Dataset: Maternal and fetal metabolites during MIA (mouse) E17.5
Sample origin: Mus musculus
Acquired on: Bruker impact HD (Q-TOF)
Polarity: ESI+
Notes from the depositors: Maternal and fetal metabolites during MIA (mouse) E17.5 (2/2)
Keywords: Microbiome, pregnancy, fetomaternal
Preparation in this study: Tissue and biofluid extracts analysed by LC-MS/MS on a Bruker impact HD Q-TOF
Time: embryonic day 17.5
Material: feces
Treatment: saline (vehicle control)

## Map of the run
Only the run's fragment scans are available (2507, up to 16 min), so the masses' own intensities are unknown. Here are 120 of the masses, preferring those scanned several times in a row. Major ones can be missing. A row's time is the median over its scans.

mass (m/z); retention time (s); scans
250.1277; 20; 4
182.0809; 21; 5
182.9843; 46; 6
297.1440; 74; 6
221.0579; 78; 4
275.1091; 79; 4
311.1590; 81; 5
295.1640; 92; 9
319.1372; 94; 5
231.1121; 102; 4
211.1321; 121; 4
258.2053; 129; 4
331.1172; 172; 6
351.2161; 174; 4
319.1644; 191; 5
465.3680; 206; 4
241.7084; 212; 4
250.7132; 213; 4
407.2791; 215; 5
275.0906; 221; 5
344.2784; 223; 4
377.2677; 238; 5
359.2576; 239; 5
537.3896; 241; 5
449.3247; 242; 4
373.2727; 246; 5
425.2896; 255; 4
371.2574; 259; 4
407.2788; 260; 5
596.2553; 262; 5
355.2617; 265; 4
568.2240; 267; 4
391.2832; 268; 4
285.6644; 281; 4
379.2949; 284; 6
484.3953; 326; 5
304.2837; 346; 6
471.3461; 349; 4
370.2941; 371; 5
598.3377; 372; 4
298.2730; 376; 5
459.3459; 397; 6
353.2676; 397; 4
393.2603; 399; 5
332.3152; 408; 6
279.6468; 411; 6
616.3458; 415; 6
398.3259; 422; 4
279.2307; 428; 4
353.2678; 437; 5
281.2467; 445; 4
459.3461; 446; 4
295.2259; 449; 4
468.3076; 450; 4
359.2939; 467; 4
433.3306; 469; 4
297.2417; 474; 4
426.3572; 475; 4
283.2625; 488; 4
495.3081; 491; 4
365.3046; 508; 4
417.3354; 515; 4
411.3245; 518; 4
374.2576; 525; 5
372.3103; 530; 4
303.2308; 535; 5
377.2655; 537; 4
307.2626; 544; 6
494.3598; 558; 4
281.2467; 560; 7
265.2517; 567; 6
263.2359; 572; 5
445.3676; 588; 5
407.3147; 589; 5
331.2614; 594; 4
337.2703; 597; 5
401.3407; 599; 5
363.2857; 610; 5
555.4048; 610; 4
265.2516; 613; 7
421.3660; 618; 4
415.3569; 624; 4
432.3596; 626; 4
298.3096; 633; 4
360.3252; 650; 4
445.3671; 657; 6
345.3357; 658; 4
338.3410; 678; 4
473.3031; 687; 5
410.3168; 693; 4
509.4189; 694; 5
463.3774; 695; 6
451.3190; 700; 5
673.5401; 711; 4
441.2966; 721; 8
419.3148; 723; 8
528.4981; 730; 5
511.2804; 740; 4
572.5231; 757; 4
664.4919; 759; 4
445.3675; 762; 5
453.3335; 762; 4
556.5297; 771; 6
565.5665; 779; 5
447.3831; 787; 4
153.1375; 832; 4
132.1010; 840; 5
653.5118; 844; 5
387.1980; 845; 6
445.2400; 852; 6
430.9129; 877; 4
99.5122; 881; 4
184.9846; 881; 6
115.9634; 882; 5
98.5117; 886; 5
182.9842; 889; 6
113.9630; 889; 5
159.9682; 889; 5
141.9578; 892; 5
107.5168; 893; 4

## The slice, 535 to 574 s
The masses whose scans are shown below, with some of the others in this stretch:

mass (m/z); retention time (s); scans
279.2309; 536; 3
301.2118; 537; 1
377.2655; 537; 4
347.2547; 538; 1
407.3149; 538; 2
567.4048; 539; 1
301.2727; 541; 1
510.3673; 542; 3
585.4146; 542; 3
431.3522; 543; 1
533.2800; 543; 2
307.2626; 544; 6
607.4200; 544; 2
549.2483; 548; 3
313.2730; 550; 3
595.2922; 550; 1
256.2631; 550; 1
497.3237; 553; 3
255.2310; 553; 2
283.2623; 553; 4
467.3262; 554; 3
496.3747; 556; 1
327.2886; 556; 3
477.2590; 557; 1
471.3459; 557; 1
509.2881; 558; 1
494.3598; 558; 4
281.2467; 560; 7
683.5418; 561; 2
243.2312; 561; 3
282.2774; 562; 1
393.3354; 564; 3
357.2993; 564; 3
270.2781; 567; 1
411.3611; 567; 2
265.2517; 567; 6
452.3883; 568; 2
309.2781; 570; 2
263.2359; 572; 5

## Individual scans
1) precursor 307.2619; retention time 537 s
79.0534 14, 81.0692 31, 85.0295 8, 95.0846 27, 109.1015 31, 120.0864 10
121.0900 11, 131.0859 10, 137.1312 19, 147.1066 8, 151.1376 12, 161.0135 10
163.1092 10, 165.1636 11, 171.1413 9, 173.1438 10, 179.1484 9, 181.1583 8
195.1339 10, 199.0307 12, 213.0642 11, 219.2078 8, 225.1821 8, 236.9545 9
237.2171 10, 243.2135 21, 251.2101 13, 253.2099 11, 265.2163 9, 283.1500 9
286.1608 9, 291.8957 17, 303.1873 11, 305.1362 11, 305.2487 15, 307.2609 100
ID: The ion is C20H35O2+.

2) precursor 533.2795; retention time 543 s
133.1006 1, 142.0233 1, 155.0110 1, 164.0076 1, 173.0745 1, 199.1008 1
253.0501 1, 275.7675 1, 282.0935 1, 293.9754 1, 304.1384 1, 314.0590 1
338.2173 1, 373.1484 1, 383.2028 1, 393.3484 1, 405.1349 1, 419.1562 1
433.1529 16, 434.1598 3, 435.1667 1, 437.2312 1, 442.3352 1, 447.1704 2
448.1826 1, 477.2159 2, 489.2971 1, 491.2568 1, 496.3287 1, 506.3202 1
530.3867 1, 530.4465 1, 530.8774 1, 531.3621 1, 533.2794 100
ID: Likely formula C35H36N2O3 ([M+H]+, ion C35H37N2O3+). Likely class: Benzopyrans.
Annotated peaks:
  433.1529: C28H21N2O3+ (C7H16 lost)
  434.1598: C28H22N2O3+•
  447.1704: C29H23N2O3+ (C6H14 lost)
  477.2159: C31H29N2O3+ (C4H8 lost)
  491.2568: C34H35O3+ (CH2N2 lost)
  533.2794: C35H37N2O3+ precursor

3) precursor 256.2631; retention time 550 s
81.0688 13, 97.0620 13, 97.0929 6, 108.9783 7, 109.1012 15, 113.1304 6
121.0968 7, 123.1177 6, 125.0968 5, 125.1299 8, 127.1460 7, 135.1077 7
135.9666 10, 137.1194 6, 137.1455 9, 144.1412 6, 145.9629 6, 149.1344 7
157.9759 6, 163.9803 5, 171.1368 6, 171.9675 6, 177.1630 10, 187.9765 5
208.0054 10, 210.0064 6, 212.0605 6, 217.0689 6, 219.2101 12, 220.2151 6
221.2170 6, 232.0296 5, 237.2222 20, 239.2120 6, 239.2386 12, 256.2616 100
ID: Tentative composition C16H34NO+.

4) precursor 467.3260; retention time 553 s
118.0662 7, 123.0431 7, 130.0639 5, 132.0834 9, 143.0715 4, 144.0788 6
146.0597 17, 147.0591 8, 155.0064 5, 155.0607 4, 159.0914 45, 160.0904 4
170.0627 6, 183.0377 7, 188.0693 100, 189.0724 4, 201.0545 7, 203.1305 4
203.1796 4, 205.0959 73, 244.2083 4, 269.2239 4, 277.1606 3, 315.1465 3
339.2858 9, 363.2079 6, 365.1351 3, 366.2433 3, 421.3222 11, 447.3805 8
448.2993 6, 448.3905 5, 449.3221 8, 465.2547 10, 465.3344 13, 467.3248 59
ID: A weak lead: FA 18:2 amide of tryptophan, C29H42N2O3, [M+H]+. A better scan would help confirm this.
Annotated peaks:
  123.0431: C7H7O2+
  130.0639: C9H8N+
  146.0597: C9H8NO+
  159.0914: C10H11N2+
  188.0693: C11H10NO2+
  201.0545: C12H9O3+
  205.0959: C11H13N2O2+
  467.3248: C29H43N2O3+ precursor

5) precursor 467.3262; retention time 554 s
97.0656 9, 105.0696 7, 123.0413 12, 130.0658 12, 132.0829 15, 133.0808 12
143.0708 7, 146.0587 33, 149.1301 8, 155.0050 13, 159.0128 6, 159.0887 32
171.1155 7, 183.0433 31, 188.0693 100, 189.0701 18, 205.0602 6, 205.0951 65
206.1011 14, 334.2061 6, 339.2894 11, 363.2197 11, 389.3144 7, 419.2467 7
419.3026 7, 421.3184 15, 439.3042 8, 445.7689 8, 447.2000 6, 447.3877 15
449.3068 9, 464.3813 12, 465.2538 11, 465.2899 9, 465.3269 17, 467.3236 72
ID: Likely the lipid FA 18:2 amide of tryptophan (C29H42N2O3, [M+H]+).
Annotated peaks:
  105.0696: C8H9+
  146.0587: C9H8NO+
  171.1155: C13H15+
  183.0433: C12H7O2+
  188.0693: C11H10NO2+
  205.0602: C10H9N2O3+
  339.2894: C21H39O3+ (C8H4N2 lost)
  363.2197: C24H29NO2+•
  419.3026: C28H39N2O+ (CH4O2 lost)
  421.3184: C28H41N2O+ (CH2O2 lost)
  467.3236: C29H43N2O3+ precursor

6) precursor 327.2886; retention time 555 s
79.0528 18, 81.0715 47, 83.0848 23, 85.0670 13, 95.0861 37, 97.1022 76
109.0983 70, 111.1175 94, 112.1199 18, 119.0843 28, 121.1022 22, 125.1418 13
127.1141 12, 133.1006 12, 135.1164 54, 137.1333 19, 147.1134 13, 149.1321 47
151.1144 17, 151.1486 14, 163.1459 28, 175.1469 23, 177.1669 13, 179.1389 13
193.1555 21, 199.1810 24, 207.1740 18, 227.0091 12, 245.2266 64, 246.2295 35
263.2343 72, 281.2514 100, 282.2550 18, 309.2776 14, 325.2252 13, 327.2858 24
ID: The ion is C20H39O3+. A better scan would help confirm this.

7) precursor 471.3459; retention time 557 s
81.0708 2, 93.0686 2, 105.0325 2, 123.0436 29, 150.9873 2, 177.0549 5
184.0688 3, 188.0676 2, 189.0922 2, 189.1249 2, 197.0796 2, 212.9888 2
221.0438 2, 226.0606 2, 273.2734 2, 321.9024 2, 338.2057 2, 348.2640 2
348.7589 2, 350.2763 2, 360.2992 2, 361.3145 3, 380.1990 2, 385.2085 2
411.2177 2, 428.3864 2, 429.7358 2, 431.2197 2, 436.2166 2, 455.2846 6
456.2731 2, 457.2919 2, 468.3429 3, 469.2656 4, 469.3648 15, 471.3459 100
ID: The ion is C30H47O4+.
Annotated peaks:
  93.0686: C7H9+
  105.0325: C7H5O+
  123.0436: C7H7O2+
  177.0549: C10H9O3+
  197.0796: C10H13O4+
  471.3459: C30H47O4+ precursor

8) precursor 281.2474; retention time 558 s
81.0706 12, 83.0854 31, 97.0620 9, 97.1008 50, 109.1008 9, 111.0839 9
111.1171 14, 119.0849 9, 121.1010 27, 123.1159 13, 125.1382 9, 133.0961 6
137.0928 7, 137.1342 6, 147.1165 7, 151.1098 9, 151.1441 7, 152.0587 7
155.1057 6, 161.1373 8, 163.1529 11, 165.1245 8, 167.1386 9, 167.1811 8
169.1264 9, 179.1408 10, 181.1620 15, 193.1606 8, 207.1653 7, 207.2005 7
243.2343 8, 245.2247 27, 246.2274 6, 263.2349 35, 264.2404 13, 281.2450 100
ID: Likely formula C18H32O2 ([M+H]+, ion C18H33O2+).

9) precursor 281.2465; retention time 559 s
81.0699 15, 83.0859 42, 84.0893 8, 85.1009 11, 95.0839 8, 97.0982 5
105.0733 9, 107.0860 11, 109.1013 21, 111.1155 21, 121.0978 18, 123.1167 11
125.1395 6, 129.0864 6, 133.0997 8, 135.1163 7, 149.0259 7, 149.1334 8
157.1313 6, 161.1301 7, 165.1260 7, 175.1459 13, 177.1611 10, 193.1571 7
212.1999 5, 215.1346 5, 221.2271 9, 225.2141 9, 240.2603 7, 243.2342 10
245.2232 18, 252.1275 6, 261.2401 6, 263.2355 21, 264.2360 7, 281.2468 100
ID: The ion is C18H33O2+.

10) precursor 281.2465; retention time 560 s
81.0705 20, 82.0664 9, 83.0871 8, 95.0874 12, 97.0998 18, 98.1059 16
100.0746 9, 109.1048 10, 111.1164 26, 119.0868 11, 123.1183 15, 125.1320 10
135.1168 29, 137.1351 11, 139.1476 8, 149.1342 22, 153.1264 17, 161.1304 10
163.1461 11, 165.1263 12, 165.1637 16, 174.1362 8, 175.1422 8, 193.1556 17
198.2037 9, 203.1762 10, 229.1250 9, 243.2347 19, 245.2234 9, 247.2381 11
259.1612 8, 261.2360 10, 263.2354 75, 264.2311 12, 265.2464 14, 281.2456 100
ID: The ion is C18H33O2+.

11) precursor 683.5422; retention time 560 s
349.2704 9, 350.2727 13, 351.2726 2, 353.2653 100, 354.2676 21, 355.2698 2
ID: Tentative composition C38H76NaO8+.
Annotated peaks:
  349.2704: C20H38NaO3+
  353.2653: C19H38NaO4+

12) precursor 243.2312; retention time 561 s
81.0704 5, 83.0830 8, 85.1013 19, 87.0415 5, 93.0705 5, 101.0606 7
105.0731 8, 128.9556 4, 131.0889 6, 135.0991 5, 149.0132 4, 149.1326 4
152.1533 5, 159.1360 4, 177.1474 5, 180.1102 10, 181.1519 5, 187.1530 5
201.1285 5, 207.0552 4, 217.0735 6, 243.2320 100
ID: Likely formula C15H30O2 ([M+H]+, ion C15H31O2+).

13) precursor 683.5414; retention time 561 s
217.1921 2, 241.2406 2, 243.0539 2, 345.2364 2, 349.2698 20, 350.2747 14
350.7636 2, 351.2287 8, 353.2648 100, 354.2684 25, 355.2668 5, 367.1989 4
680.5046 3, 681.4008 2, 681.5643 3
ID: Tentative composition C38H76NaO8+.
Annotated peaks:
  349.2698: C20H38NaO3+
  353.2648: C19H38NaO4+

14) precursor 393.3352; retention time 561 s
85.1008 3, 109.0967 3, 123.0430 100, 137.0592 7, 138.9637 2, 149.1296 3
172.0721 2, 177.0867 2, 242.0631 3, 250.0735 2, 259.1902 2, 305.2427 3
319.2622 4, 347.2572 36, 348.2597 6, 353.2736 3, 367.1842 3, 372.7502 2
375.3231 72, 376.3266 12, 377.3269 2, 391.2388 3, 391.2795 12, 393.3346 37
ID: Likely formula C25H44O3 ([M+H]+, ion C25H45O3+).
Annotated peaks:
  123.0430: C7H7O2+
  137.0592: C8H9O2+
  319.2622: C21H35O2+ (C4H10O lost)
  375.3231: C25H43O2+ (H2O lost)
  393.3346: C25H45O3+ precursor

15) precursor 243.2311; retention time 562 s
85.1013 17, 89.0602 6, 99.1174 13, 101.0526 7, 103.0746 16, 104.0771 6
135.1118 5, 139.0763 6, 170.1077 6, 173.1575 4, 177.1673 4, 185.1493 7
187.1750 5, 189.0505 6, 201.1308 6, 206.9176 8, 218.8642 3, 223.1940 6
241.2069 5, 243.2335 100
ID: Small ions: 85.1013 C6H13+. No confident formula. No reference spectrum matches.

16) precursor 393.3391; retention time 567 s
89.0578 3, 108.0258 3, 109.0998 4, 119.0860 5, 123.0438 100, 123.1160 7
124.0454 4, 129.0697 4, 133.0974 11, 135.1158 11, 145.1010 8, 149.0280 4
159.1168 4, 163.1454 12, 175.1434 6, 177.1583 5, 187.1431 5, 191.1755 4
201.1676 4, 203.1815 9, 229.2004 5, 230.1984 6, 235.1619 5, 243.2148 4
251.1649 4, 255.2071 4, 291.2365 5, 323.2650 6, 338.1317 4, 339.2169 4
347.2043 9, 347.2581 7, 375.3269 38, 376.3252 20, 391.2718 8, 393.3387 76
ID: Losses from the precursor: H2O to 375.3269. Small ions: 145.1010 C11H13+, 135.1158 C10H15+, 123.1160 C9H15+, 123.0438 C7H7O2+. No confident formula. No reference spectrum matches.

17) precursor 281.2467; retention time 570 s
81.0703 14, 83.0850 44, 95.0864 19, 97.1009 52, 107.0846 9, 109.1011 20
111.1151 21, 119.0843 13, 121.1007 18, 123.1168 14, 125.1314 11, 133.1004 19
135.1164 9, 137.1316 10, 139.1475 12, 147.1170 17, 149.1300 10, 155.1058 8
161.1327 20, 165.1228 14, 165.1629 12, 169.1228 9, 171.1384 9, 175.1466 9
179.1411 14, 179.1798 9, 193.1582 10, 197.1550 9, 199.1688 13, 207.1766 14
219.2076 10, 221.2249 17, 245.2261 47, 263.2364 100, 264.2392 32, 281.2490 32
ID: Likely formula C18H32O2 ([M+H]+, ion C18H33O2+). Likely class: Fatty Acyls.
Annotated peaks:
  81.0703: C6H9+
  83.0850: C6H11+ (C12H22O2 lost)
  97.1009: C7H13+ (C11H20O2 lost)
  107.0846: C8H11+ (C10H22O2 lost)
  109.1011: C8H13+ (C10H20O2 lost)
  119.0843: C9H11+
  121.1007: C9H13+ (C9H20O2 lost)
  123.1168: C9H15+ (C9H18O2 lost)
  125.1314: C9H17+ (C9H16O2 lost)
  133.1004: C10H13+
  135.1164: C10H15+ (C8H18O2 lost)
  137.1316: C10H17+ (C8H16O2 lost)
  139.1475: C10H19+ (C8H14O2 lost)
  147.1170: C11H15+
  155.1058: C9H15O2+ (C9H18 lost)
  165.1629: C12H21+ (C6H12O2 lost)
  193.1582: C13H21O+ (C5H12O lost)
  199.1688: C12H23O2+ (C6H10 lost)
  221.2249: C16H29+ (C2H4O2 lost)
  245.2261: C18H29+ (2 H2O lost)
  263.2364: C18H31O+ (H2O lost)
  281.2490: C18H33O2+ precursor

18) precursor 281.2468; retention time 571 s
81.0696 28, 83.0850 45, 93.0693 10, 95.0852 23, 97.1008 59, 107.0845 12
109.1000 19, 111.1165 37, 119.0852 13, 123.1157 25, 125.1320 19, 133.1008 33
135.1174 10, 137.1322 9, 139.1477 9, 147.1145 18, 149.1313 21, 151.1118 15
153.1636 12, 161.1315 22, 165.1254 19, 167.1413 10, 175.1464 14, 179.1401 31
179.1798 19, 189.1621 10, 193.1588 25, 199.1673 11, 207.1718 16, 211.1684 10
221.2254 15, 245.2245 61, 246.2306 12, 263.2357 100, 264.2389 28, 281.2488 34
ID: Likely formula C18H32O2 ([M+H]+, ion C18H33O2+).
Annotated peaks:
  81.0696: C6H9+
  83.0850: C6H11+ (C12H22O2 lost)
  93.0693: C7H9+ (C11H24O2 lost)
  95.0852: C7H11+ (C11H22O2 lost)
  97.1008: C7H13+ (C11H20O2 lost)
  107.0845: C8H11+ (C10H22O2 lost)
  109.1000: C8H13+ (C10H20O2 lost)
  111.1165: C8H15+ (C10H18O2 lost)
  119.0852: C9H11+
  123.1157: C9H15+ (C9H18O2 lost)
  125.1320: C9H17+ (C9H16O2 lost)
  133.1008: C10H13+
  137.1322: C10H17+ (C8H16O2 lost)
  139.1477: C10H19+ (C8H14O2 lost)
  149.1313: C11H17+ (C7H16O2 lost)
  151.1118: C10H15O+ (C8H18O lost)
  153.1636: C11H21+ (C7H12O2 lost)
  193.1588: C13H21O+ (C5H12O lost)
  211.1684: C13H23O2+ (C5H10 lost)
  221.2254: C16H29+ (C2H4O2 lost)
  245.2245: C18H29+ (2 H2O lost)
  263.2357: C18H31O+ (H2O lost)
  281.2488: C18H33O2+ precursor

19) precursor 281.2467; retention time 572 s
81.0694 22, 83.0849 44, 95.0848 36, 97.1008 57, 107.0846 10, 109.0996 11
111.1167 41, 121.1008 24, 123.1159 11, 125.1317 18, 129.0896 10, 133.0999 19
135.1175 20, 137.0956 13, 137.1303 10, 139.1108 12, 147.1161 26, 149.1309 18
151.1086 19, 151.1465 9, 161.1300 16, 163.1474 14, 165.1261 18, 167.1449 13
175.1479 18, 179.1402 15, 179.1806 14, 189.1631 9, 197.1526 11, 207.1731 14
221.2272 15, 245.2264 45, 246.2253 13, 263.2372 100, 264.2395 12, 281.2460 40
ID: Likely formula C18H32O2 ([M+H]+, ion C18H33O2+).
Annotated peaks:
  81.0694: C6H9+
  83.0849: C6H11+ (C12H22O2 lost)
  95.0848: C7H11+ (C11H22O2 lost)
  97.1008: C7H13+ (C11H20O2 lost)
  107.0846: C8H11+ (C10H22O2 lost)
  111.1167: C8H15+ (C10H18O2 lost)
  121.1008: C9H13+ (C9H20O2 lost)
  123.1159: C9H15+ (C9H18O2 lost)
  125.1317: C9H17+ (C9H16O2 lost)
  129.0896: C7H13O2+ (C11H20 lost)
  133.0999: C10H13+
  137.0956: C9H13O+ (C9H20O lost)
  139.1108: C9H15O+ (C9H18O lost)
  147.1161: C11H15+
  163.1474: C12H19+ (C6H14O2 lost)
  165.1261: C11H17O+ (C7H16O lost)
  197.1526: C12H21O2+ (C6H12 lost)
  207.1731: C14H23O+ (C4H10O lost)
  245.2264: C18H29+ (2 H2O lost)
  263.2372: C18H31O+ (H2O lost)
  281.2460: C18H33O2+ precursor

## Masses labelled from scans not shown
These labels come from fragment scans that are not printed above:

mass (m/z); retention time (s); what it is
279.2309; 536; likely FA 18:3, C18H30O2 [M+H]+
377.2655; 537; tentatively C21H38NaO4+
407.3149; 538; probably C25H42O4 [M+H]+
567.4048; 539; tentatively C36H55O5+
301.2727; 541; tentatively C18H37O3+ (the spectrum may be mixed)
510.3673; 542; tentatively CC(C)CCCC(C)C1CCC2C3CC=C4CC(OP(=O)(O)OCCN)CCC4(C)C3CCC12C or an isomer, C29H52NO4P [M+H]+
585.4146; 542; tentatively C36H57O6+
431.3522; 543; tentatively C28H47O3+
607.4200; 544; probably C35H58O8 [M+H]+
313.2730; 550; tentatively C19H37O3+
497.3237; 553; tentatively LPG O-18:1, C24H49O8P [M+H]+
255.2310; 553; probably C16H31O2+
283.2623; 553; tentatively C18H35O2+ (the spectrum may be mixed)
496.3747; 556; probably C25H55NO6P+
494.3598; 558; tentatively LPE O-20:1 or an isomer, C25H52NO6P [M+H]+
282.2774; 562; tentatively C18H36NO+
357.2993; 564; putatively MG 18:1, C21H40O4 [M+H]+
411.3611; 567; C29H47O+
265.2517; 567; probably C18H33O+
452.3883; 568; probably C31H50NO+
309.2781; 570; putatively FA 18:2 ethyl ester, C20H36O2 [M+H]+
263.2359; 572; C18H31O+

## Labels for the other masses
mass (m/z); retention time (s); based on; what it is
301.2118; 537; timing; probably [M+Na]+ of the molecule that gives 279.2309 (likely FA 18:3)
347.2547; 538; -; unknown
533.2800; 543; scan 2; probably C35H36N2O3 [M+H]+
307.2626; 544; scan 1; probably C20H35O2+
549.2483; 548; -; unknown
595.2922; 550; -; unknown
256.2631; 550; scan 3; tentatively C16H34NO+
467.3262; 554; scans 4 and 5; likely FA 18:2 amide of tryptophan, C29H42N2O3 [M+H]+
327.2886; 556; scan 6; probably C20H39O3+
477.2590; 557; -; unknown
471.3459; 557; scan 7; C30H47O4+
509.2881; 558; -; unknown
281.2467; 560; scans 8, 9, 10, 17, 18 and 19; probably C18H32O2 [M+H]+
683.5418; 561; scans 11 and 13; tentatively C38H76NaO8+
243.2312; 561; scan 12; probably C15H30O2 [M+H]+
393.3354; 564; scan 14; probably C25H44O3 [M+H]+
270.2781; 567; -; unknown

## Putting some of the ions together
- At 536 s, 2 masses probably come from one molecule, likely FA 18:3 (C18H30O2): 279.2309 [M+H]+ and 301.2118 [M+Na]+.